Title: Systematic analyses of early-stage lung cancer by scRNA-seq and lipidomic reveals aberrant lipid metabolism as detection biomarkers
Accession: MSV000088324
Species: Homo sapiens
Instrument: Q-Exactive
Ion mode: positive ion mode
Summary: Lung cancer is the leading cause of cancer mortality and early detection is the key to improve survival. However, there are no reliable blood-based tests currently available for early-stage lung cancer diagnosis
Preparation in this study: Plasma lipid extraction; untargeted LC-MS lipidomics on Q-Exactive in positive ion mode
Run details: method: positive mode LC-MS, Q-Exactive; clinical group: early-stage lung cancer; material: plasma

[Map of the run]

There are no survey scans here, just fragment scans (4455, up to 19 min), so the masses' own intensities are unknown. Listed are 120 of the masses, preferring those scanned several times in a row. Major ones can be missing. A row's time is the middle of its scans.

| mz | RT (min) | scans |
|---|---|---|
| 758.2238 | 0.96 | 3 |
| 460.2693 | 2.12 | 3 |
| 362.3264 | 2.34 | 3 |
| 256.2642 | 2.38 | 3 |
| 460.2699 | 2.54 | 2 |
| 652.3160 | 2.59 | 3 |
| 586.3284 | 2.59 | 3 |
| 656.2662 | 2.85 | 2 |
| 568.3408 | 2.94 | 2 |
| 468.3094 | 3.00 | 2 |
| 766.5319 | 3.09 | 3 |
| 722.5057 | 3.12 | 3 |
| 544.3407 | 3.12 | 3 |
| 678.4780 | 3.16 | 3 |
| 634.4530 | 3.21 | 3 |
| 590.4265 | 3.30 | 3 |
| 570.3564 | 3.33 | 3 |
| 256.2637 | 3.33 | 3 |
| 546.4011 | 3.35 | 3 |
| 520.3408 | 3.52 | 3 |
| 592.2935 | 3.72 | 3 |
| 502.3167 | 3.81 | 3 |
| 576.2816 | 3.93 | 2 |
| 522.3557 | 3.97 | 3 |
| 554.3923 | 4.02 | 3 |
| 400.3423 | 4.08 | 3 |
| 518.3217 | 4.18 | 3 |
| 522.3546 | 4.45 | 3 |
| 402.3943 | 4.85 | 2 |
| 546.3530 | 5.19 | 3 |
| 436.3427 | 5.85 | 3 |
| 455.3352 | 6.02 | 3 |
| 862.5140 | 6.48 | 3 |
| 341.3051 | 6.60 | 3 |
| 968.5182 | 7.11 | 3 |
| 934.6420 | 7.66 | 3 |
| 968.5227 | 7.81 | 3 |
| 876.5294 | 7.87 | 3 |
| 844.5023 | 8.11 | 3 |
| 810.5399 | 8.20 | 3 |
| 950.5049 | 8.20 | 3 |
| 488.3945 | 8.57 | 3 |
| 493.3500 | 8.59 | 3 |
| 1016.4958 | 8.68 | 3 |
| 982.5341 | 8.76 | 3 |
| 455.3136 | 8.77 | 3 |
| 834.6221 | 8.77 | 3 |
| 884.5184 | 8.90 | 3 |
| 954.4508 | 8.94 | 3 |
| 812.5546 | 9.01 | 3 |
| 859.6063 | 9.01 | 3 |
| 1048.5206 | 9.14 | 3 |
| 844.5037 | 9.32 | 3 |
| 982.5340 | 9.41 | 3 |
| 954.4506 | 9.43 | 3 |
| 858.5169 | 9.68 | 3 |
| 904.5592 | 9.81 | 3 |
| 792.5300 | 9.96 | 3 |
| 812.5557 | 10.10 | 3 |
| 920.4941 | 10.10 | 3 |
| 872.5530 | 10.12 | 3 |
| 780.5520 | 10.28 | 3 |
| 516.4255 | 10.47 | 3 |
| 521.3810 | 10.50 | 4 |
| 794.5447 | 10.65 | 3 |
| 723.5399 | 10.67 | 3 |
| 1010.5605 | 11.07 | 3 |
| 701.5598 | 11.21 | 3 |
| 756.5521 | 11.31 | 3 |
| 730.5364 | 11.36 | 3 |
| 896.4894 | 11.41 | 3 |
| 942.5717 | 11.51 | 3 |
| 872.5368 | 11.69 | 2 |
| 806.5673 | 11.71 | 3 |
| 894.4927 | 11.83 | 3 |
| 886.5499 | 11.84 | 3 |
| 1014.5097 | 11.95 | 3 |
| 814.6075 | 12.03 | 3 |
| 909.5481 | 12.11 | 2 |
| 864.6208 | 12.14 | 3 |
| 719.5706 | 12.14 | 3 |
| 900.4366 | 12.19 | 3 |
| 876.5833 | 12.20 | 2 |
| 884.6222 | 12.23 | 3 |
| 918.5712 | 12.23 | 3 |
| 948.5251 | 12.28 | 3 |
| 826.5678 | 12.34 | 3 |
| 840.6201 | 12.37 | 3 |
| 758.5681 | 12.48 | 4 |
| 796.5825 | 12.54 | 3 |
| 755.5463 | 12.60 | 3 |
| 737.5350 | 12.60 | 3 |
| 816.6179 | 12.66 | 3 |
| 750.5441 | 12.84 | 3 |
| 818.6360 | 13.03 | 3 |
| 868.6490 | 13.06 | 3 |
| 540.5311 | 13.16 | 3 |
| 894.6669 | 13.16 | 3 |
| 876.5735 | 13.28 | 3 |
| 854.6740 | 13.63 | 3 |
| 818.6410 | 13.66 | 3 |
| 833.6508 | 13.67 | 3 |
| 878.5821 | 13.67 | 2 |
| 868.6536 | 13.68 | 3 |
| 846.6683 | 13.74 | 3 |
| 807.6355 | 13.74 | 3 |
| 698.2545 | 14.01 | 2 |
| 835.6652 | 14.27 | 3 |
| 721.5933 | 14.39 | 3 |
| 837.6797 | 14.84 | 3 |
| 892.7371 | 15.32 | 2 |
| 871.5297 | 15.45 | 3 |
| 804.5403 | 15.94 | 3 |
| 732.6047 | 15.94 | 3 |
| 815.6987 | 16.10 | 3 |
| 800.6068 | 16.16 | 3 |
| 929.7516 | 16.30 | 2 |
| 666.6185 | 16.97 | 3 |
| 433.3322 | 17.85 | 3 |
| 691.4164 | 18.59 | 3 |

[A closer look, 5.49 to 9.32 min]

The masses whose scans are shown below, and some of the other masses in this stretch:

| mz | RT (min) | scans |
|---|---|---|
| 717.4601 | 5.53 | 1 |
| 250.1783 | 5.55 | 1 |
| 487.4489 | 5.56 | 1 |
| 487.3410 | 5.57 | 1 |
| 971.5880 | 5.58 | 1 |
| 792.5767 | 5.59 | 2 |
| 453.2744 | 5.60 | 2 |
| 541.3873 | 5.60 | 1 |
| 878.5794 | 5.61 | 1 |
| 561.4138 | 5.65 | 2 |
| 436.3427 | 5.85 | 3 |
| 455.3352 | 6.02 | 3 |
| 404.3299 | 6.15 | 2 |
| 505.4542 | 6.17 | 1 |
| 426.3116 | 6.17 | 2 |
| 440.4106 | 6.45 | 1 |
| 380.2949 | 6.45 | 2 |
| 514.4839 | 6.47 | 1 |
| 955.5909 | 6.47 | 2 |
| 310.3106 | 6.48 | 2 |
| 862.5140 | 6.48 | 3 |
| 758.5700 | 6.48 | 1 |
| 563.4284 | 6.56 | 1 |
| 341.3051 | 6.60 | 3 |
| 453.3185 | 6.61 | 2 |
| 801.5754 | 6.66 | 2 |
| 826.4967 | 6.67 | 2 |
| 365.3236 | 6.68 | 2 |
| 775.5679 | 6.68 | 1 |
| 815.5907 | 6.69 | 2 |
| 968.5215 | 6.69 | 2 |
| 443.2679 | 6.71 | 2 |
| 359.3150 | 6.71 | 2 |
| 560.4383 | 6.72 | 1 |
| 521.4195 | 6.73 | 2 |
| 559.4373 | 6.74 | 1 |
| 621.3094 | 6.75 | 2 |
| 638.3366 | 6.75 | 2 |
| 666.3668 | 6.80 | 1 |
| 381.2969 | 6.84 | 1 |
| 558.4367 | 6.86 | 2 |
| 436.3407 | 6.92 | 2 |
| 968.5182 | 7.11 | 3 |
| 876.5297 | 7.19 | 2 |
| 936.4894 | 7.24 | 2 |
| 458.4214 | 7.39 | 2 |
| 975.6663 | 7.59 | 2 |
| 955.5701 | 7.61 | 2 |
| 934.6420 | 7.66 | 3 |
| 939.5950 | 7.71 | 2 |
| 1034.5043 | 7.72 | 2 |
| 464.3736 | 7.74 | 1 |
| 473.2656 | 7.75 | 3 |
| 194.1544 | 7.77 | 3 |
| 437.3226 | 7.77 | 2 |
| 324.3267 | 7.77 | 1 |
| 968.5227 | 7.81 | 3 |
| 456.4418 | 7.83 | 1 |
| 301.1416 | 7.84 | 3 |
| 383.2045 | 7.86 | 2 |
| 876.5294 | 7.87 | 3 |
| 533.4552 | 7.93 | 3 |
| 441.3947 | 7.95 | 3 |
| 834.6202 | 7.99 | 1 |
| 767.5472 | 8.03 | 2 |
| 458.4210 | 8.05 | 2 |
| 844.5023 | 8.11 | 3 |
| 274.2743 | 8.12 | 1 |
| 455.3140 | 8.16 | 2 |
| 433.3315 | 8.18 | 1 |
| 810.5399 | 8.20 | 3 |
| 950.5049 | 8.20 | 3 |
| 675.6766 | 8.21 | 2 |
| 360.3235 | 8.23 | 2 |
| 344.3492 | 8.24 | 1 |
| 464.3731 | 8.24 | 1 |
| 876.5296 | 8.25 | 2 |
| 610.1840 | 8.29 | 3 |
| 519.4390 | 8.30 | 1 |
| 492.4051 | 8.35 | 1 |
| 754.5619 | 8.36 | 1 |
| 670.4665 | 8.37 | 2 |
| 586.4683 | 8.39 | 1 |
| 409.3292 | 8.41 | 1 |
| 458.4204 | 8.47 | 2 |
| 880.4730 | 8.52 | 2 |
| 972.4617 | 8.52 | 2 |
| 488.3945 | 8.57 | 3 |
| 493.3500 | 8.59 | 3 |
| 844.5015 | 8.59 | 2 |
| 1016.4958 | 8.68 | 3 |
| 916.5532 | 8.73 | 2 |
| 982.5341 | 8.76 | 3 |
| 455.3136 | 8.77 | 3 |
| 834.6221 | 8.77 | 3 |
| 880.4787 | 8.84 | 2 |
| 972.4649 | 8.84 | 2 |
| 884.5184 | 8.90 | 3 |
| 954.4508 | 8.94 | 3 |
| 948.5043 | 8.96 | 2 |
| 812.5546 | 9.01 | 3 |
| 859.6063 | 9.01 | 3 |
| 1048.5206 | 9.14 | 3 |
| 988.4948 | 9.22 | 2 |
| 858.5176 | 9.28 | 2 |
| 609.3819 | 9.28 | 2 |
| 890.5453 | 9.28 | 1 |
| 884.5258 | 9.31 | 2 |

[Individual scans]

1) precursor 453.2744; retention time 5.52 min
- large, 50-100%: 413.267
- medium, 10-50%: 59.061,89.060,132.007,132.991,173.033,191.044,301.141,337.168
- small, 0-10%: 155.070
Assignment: Fragments with one fitting formula: 89.060 C4H9O2+, 59.061 C2H7N2+.

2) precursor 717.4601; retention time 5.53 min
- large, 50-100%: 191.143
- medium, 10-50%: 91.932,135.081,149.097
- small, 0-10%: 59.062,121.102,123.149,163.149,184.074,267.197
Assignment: [M+NH4]+ of C42H57N3O6, probably Antioxidant TH-1790, Cc1cc(C(C)(C)C)c(O)c(C)c1Cn1c(=O)n(Cc2c(C)cc(C(C)(C)C)c(O)c2C)c(=O)n(Cc2c(C)cc(C(C)(C)C)c(O)c2C)c1=O. Confidence 0.81.
Structure candidates for C42H57N3O6 [M+NH4]+, most likely first:
  Antioxidant TH-1790, Cc1cc(C(C)(C)C)c(O)c(C)c1Cn1c(=O)n(Cc2c(C)cc(C(C)(C)C)c(O)c2C)c(=O)n(Cc2c(C)cc(C(C)(C)C)c(O)c2C)c1=O (0.81)
  something else (0.19)
Peak assignments:
  59.062 = C2H7N2+
  121.102 = C9H13+
  135.081 = C9H11O+
  149.097 = C10H13O+
  163.149 = C12H19+
  191.143 = C13H19O+ from *Cc1c(C)cc(C(C)(C)C)c(O)c1C

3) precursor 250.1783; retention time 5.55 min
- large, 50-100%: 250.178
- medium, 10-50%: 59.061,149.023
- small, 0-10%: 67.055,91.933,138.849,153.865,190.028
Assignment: Ion formula probably C13H25NNaO2+. This ion alone may not settle the call.

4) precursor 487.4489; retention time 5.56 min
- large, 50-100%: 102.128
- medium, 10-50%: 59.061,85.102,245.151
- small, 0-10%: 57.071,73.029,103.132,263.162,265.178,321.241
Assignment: Fragments with one fitting formula: 102.128 C6H16N+, 85.102 C6H13+, 59.061 C2H7N2+.

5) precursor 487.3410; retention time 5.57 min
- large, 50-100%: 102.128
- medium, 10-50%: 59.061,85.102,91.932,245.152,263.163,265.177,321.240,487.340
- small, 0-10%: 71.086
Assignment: Fragments with one fitting formula: 102.128 C6H16N+, 85.102 C6H13+, 59.061 C2H7N2+.

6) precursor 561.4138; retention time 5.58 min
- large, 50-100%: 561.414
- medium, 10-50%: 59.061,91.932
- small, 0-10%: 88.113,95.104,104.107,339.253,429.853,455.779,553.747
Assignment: Fragments with one fitting formula: 104.107 C5H14NO+, 88.113 C5H14N+, 59.061 C2H7N2+.

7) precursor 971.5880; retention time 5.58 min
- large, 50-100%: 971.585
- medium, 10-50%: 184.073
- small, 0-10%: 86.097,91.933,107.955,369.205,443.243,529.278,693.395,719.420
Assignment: Fragments with one fitting formula: 86.097 C5H12N+.

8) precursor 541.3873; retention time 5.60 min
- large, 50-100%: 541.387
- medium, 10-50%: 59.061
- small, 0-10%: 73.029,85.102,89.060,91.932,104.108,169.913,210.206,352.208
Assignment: Fragments with one fitting formula: 104.108 C5H14NO+, 89.060 C4H9O2+, 85.102 C6H13+, 73.029 C3H5O2+, 59.061 C2H7N2+.

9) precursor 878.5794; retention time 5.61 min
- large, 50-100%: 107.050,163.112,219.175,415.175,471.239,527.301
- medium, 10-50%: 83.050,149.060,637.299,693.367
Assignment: Ion C52H80NO10+, likely [M+NH4]+ of C52H76O10; structure open. Confidence 0.76. Likely class: Benzene and substituted derivatives.
Peak assignments:
  83.050 = C5H7O+
  107.050 = C7H7O+
  149.060 = C9H9O2+
  163.112 = C11H15O+
  219.175 = C15H23O+
  415.175 = C23H27O7+
  471.239 = C27H35O7+
  527.301 = C31H43O7+
  637.299 = C36H45O10+
  693.367 = C40H53O10+

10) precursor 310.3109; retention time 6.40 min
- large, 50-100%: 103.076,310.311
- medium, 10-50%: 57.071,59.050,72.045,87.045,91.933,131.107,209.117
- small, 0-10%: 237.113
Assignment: Ion formula probably C20H40NO+.

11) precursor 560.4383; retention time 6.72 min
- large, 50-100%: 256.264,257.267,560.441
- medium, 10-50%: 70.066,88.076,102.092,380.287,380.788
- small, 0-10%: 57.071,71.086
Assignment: Fragments with one fitting formula: 88.076 C4H10NO+, 71.086 C5H11+, 70.066 C4H8N+, 57.071 C4H9+.

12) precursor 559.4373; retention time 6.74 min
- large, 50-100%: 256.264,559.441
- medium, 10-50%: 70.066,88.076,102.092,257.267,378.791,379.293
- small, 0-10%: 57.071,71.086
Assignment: Fragments with one fitting formula: 88.076 C4H10NO+, 71.086 C5H11+, 70.066 C4H8N+, 57.071 C4H9+.

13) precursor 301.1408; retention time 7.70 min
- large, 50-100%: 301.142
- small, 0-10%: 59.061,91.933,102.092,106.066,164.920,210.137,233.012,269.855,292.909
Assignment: Fragments with one fitting formula: 59.061 C2H7N2+.

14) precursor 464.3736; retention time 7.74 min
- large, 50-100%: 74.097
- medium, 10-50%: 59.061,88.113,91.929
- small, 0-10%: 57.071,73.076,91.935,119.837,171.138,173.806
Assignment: Ion formula probably C28H50NO4+. This scan alone may not settle the call. Confidence 0.73.
Peak assignments:
  57.071 = C4H9+
  74.097 = C4H12N+
  88.113 = C5H14N+
  171.138 = C10H19O2+

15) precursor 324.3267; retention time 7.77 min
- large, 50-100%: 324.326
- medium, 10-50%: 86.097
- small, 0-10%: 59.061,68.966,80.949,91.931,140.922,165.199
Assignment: [M+H]+ of C21H41NO; a weak lead is 1-piperidin-1-ylhexadecan-1-one, CCCCCCCCCCCCCCCC(=O)N1CCCCC1 or something close to it.

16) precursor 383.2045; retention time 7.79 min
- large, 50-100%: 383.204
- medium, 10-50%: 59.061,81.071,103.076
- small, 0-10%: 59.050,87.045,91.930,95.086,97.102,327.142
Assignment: [M+Na]+ of C18H32O7; best candidate, uncertain: Tributyl citrate, CCCCOC(=O)CC(O)(CC(=O)OCCCC)C(=O)OCCCC. This scan alone may not settle the call. Confidence 0.68.
Structure candidates for C18H32O7 [M+Na]+, most likely first:
  Tributyl citrate, CCCCOC(=O)CC(O)(CC(=O)OCCCC)C(=O)OCCCC (0.68)
  something else (0.32)
Peak assignments:
  59.050 = C3H7O+
  81.071 = C6H9+
  87.045 = C4H7O2+
  95.086 = C7H11+
  97.102 = C7H13+
  103.076 = C5H11O2+
  327.142 = C14H24NaO7+
  383.204 = C18H32NaO7+ precursor

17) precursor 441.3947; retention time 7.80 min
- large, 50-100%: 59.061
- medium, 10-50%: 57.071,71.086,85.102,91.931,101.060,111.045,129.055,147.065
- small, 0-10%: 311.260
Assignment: Ion C27H53O4+, likely [M+H]+ of C27H52O4; structure open. Confidence 0.88. Likely class: Fatty Acyls.
Structure candidates for C27H52O4 [M+H]+, most likely first:
  CCCCCCCCCCCCCOC(=O)CCCCC(=O)OCCCCCCCC (in silico) (0.14)
  something else (0.86)
Peak assignments:
  57.071 = C4H9+
  71.086 = C5H11+
  85.102 = C6H13+
  101.060 = C5H9O2+
  111.045 = C6H7O2+
  129.055 = C6H9O3+
  147.065 = C6H11O4+
  311.260 = C19H35O3+

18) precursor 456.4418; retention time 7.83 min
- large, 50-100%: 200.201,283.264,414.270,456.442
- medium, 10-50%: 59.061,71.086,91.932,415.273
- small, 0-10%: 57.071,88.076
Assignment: Fragments with one fitting formula: 88.076 C4H10NO+, 71.086 C5H11+, 59.061 C2H7N2+, 57.071 C4H9+.

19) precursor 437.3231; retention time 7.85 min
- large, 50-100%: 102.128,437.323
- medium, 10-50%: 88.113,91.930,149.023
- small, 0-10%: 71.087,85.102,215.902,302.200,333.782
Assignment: Fragments with one fitting formula: 102.128 C6H16N+, 88.113 C5H14N+, 85.102 C6H13+, 71.087 C5H11+.

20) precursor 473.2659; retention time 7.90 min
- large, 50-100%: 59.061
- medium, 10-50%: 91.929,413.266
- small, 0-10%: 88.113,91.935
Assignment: Fragments with one fitting formula: 88.113 C5H14N+, 59.061 C2H7N2+. Ranked ion formulas (unconfirmed): C26H37N2O6+ 0.10.

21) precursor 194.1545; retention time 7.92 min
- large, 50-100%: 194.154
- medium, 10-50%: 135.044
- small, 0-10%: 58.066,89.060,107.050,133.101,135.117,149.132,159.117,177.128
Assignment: Ion C12H20NO+, likely [M+H]+ of C12H19NO; structure open.

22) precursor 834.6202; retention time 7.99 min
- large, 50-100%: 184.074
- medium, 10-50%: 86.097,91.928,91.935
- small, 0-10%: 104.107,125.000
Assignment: Ion formula probably C45H89NO10P+. Confidence 0.88. Likely class: Glycerophospholipids.
Peak assignments:
  86.097 = C5H12N+
  125.000 = C2H6O4P+
  184.074 = C5H15NO4P+

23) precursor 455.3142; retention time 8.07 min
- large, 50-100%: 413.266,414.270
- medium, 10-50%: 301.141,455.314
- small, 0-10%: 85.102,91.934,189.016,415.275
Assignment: Ion formula probably C27H44NaO4+. Confidence 0.58.
Structure candidates for C27H44O4 [M+Na]+, most likely first:
  1-O-hexadecyl 2-O-propan-2-yl benzene-1,2-dicarboxylate, CCCCCCCCCCCCCCCCOC(=O)c1ccccc1C(=O)OC(C)C (0.29)
  something else (0.71)
Peak assignments:
  189.016 = C8H6NaO4+
  301.141 = C16H22NaO4+
  413.266 = C24H38NaO4+
  455.314 = C27H44NaO4+ precursor

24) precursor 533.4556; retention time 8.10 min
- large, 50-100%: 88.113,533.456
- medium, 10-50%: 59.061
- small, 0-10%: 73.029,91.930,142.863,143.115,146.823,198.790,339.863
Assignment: The ion is C32H62NaO4+. This ion alone may not settle the call. Some main peaks are unassigned, so the spectrum may be mixed.

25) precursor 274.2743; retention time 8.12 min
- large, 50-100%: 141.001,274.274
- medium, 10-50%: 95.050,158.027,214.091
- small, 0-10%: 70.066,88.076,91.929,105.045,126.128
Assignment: The ion is C16H36NO2+. Some main peaks are unassigned, so the spectrum may be mixed.

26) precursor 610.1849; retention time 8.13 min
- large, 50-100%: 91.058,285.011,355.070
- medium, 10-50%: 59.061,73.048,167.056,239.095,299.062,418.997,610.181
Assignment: Likely siloxane background ion. Confidence 0.95.

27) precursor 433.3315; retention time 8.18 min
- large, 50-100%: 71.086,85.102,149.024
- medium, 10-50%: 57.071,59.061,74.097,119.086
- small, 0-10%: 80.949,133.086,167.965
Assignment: Ion C27H45O4+, likely [M+H]+ of C27H44O4; structure open. Confidence 0.89. Likely class: Benzene and substituted derivatives.
Structure candidates for C27H44O4 [M+H]+, most likely first:
  CC(C)CCCCCCCOC(=O)c1ccccc1C(=O)OCCCCCCC(C)C (0.14)
  2-O-decyl 1-O-nonyl benzene-1,2-dicarboxylate, CCCCCCCCCCOC(=O)c1ccccc1C(=O)OCCCCCCCCC (0.09)
  something else (0.77)
Peak assignments:
  57.071 = C4H9+
  71.086 = C5H11+
  85.102 = C6H13+
  119.086 = C9H11+
  149.024 = C8H5O3+

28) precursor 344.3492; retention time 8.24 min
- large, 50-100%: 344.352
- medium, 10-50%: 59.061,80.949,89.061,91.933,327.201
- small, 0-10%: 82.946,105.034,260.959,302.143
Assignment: Fragments with one fitting formula: 89.061 C4H9O2+, 59.061 C2H7N2+.

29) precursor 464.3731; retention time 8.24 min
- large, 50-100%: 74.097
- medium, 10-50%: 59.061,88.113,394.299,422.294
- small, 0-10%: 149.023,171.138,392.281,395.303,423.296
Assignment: Ion formula probably C28H50NO4+. Confidence 0.85.
Peak assignments:
  74.097 = C4H12N+
  88.113 = C5H14N+
  392.281 = C23H38NO4+
  394.299 = C23H40NO4+

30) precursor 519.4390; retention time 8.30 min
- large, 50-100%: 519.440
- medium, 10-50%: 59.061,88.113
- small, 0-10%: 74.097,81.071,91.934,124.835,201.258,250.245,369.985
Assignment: The ion is C31H60NaO4+. This ion alone may not settle the call.

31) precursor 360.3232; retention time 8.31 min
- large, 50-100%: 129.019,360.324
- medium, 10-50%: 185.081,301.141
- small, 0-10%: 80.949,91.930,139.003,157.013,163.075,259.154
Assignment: The ion is C22H43NNaO+. This ion alone may not settle the call.

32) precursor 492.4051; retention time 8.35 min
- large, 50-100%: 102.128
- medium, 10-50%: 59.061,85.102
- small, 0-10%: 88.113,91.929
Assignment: Ion formula probably C30H54NO4+. Confidence 0.65.
Peak assignments:
  85.102 = C6H13+
  88.113 = C5H14N+
  102.128 = C6H16N+

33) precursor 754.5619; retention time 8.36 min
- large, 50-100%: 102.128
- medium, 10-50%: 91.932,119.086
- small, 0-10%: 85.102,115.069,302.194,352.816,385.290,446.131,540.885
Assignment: Fragments with one fitting formula: 119.086 C9H11+, 102.128 C6H16N+, 85.102 C6H13+. Ranked ion formulas (unconfirmed): C46H76NO7+ 0.17; C39H81NO10P+ 0.12.

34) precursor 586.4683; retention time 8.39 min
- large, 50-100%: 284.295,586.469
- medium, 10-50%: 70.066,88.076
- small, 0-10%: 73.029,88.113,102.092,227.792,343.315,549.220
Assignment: Fragments with one fitting formula: 88.113 C5H14N+, 88.076 C4H10NO+, 73.029 C3H5O2+, 70.066 C4H8N+.

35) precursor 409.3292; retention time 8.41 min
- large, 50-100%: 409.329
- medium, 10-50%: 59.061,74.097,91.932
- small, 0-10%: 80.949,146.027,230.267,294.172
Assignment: Fragments with one fitting formula: 74.097 C4H12N+, 59.061 C2H7N2+.

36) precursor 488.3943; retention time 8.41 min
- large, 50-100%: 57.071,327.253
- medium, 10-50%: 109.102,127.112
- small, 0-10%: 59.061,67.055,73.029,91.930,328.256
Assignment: Ion formula probably C27H54NO6+.
Peak assignments:
  57.071 = C4H9+
  73.029 = C3H5O2+
  109.102 = C8H13+
  127.112 = C8H15O+
  327.253 = C19H35O4+

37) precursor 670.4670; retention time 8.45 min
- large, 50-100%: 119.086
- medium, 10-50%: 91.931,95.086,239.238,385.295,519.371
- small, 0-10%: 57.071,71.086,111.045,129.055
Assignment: Ion C40H64NO7+, likely [M+NH4]+ of C40H60O7; structure open. Confidence 0.81.
Peak assignments:
  57.071 = C4H9+
  71.086 = C5H11+
  95.086 = C7H11+
  111.045 = C6H7O2+
  119.086 = C9H11+
  129.055 = C6H9O3+
  239.238 = C16H31O+
  385.295 = C22H41O5+
  519.371 = C31H51O6+

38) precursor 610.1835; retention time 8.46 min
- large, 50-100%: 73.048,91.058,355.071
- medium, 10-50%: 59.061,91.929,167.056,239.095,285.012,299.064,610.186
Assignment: Likely siloxane background ion. Confidence 0.95.

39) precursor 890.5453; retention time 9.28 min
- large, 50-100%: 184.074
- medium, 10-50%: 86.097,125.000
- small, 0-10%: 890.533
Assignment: Ion formula probably C47H82NNaO11P+. This ion alone may not settle the call. Confidence 0.52.
Peak assignments:
  86.097 = C5H12N+

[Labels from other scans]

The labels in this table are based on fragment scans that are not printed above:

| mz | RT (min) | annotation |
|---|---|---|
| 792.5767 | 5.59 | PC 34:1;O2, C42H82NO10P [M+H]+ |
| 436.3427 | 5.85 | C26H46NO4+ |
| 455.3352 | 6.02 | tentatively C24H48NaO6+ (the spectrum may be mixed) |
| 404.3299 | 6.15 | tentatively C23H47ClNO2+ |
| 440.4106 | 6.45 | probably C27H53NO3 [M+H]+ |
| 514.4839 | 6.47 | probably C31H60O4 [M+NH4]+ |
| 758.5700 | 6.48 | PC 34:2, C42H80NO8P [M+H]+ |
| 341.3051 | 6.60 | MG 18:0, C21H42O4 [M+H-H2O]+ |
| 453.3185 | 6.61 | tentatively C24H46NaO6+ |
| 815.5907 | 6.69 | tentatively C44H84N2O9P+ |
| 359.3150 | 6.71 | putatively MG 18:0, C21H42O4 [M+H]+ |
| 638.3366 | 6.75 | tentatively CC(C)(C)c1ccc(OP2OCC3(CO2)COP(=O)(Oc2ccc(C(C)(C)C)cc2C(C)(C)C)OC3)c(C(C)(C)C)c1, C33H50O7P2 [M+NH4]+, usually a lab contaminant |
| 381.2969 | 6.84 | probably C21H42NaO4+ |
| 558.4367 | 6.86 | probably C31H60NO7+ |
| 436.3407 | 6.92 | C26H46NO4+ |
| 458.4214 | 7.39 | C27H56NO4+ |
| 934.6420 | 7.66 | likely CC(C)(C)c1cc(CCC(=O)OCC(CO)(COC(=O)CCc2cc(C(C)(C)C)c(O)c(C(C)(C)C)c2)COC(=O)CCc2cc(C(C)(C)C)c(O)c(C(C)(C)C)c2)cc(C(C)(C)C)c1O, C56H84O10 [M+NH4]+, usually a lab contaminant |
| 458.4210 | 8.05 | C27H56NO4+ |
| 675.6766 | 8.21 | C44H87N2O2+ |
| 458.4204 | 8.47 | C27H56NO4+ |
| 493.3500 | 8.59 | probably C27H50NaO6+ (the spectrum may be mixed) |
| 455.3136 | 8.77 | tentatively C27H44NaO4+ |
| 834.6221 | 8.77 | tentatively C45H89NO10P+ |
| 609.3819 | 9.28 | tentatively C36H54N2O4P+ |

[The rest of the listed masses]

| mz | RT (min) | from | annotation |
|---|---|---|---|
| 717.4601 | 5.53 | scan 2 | likely Antioxidant TH-1790, C42H57N3O6 [M+NH4]+, usually a lab contaminant |
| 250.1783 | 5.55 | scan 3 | tentatively C13H25NNaO2+ |
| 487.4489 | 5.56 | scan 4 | not assigned |
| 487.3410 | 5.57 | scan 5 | not assigned |
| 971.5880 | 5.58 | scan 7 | not assigned |
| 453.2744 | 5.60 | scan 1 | not assigned |
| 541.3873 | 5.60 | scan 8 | not assigned |
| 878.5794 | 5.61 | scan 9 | probably C52H76O10 [M+NH4]+ |
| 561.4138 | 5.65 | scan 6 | not assigned |
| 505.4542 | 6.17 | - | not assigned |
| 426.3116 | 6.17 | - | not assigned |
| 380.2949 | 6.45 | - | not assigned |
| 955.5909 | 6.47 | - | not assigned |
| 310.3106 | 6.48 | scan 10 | tentatively C20H40NO+ |
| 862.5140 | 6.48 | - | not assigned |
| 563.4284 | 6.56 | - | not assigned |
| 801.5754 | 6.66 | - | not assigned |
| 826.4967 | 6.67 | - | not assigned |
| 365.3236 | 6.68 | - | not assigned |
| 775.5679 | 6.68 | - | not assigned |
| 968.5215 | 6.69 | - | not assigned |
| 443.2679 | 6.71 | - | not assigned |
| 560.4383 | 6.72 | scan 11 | not assigned |
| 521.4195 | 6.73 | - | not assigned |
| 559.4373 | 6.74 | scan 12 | not assigned |
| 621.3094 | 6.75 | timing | probably [M+H]+ of the molecule that gives 638.3366 (C33H50O7P2), usually a lab contaminant |
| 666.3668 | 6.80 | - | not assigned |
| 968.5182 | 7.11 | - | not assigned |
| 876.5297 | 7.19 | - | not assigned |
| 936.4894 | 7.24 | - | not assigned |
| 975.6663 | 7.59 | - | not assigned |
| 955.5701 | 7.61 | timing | probably [M+K]+ of the molecule that gives 934.6420 (C56H84O10), usually a lab contaminant |
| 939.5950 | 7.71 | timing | probably [M+Na]+ of the molecule that gives 934.6420 (C56H84O10), usually a lab contaminant |
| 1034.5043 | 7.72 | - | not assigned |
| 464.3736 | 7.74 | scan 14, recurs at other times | tentatively C28H50NO4+ (perhaps background, or a peak's tail) |
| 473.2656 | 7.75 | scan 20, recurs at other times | not assigned (perhaps background, or a peak's tail) |
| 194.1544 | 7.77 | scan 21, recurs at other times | probably C12H19NO [M+H]+ (perhaps background, or a peak's tail) |
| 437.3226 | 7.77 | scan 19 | not assigned |
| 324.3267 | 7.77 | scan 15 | tentatively 1-piperidin-1-ylhexadecan-1-one or an isomer, C21H41NO [M+H]+ |
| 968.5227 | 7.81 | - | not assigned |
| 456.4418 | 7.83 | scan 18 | not assigned |
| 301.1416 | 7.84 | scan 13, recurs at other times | not assigned (perhaps background, or a peak's tail) |
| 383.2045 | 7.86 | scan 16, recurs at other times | tentatively Tributyl citrate, C18H32O7 [M+Na]+, usually a lab contaminant (perhaps background, or a peak's tail) |
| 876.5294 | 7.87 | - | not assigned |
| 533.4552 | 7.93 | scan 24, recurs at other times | probably C32H62NaO4+ (the spectrum may be mixed) (perhaps background, or a peak's tail) |
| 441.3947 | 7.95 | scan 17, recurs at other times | probably C27H52O4 [M+H]+ (perhaps background, or a peak's tail) |
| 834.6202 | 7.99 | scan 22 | tentatively C45H89NO10P+ |
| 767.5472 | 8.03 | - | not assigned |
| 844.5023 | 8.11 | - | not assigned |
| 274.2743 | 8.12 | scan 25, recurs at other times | probably C16H36NO2+ (the spectrum may be mixed) (perhaps background, or a peak's tail) |
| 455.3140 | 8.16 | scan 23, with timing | probably [M+Na]+ of the molecule that gives 433.3315 (C27H44O4) |
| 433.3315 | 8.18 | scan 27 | probably C27H44O4 [M+H]+ |
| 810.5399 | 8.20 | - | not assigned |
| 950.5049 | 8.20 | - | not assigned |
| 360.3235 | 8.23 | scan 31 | probably C22H43NNaO+ |
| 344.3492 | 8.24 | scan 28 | not assigned |
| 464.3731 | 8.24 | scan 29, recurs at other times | tentatively C28H50NO4+ (perhaps background, or a peak's tail) |
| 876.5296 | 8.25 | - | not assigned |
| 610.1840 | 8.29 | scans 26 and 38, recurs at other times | probably a siloxane background ion (perhaps background, or a peak's tail) |
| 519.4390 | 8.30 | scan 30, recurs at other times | probably C31H60NaO4+ (perhaps background, or a peak's tail) |
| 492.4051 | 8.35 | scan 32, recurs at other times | tentatively C30H54NO4+ (perhaps background, or a peak's tail) |
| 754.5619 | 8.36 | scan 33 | not assigned |
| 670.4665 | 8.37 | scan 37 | probably C40H60O7 [M+NH4]+ |
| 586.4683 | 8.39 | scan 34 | not assigned |
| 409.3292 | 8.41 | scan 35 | not assigned |
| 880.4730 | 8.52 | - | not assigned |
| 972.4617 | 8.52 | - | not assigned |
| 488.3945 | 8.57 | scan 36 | tentatively C27H54NO6+ |
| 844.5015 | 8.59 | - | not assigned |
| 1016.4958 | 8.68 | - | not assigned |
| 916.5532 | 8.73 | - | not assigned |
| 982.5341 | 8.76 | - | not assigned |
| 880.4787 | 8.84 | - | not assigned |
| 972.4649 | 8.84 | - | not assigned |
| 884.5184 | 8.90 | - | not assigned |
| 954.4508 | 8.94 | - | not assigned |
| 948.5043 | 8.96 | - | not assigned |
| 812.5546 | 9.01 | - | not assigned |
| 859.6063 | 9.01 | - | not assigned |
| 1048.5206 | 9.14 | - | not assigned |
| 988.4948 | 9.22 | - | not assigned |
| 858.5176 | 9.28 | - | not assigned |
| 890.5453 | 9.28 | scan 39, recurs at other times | tentatively C47H82NNaO11P+ (perhaps background, or a peak's tail) |
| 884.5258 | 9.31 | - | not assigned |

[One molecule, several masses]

- At 6.75 min, 2 masses probably come from one molecule, tentatively CC(C)(C)c1ccc(OP2OCC3(CO2)COP(=O)(Oc2ccc(C(C)(C)C)cc2C(C)(C)C)OC3)c(C(C)(C)C)c1 (C33H50O7P2), usually a lab contaminant: 638.3366 [M+NH4]+ and 621.3094 [M+H]+.
- At 7.66 min, 3 masses probably come from one molecule, likely CC(C)(C)c1cc(CCC(=O)OCC(CO)(COC(=O)CCc2cc(C(C)(C)C)c(O)c(C(C)(C)C)c2)COC(=O)CCc2cc(C(C)(C)C)c(O)c(C(C)(C)C)c2)cc(C(C)(C)C)c1O (C56H84O10), usually a lab contaminant: 934.6420 [M+NH4]+, 939.5950 [M+Na]+ and 955.5701 [M+K]+.
- At 8.18 min, 2 masses probably come from one molecule, C27H44O4: 433.3315 [M+H]+ and 455.3140 [M+Na]+.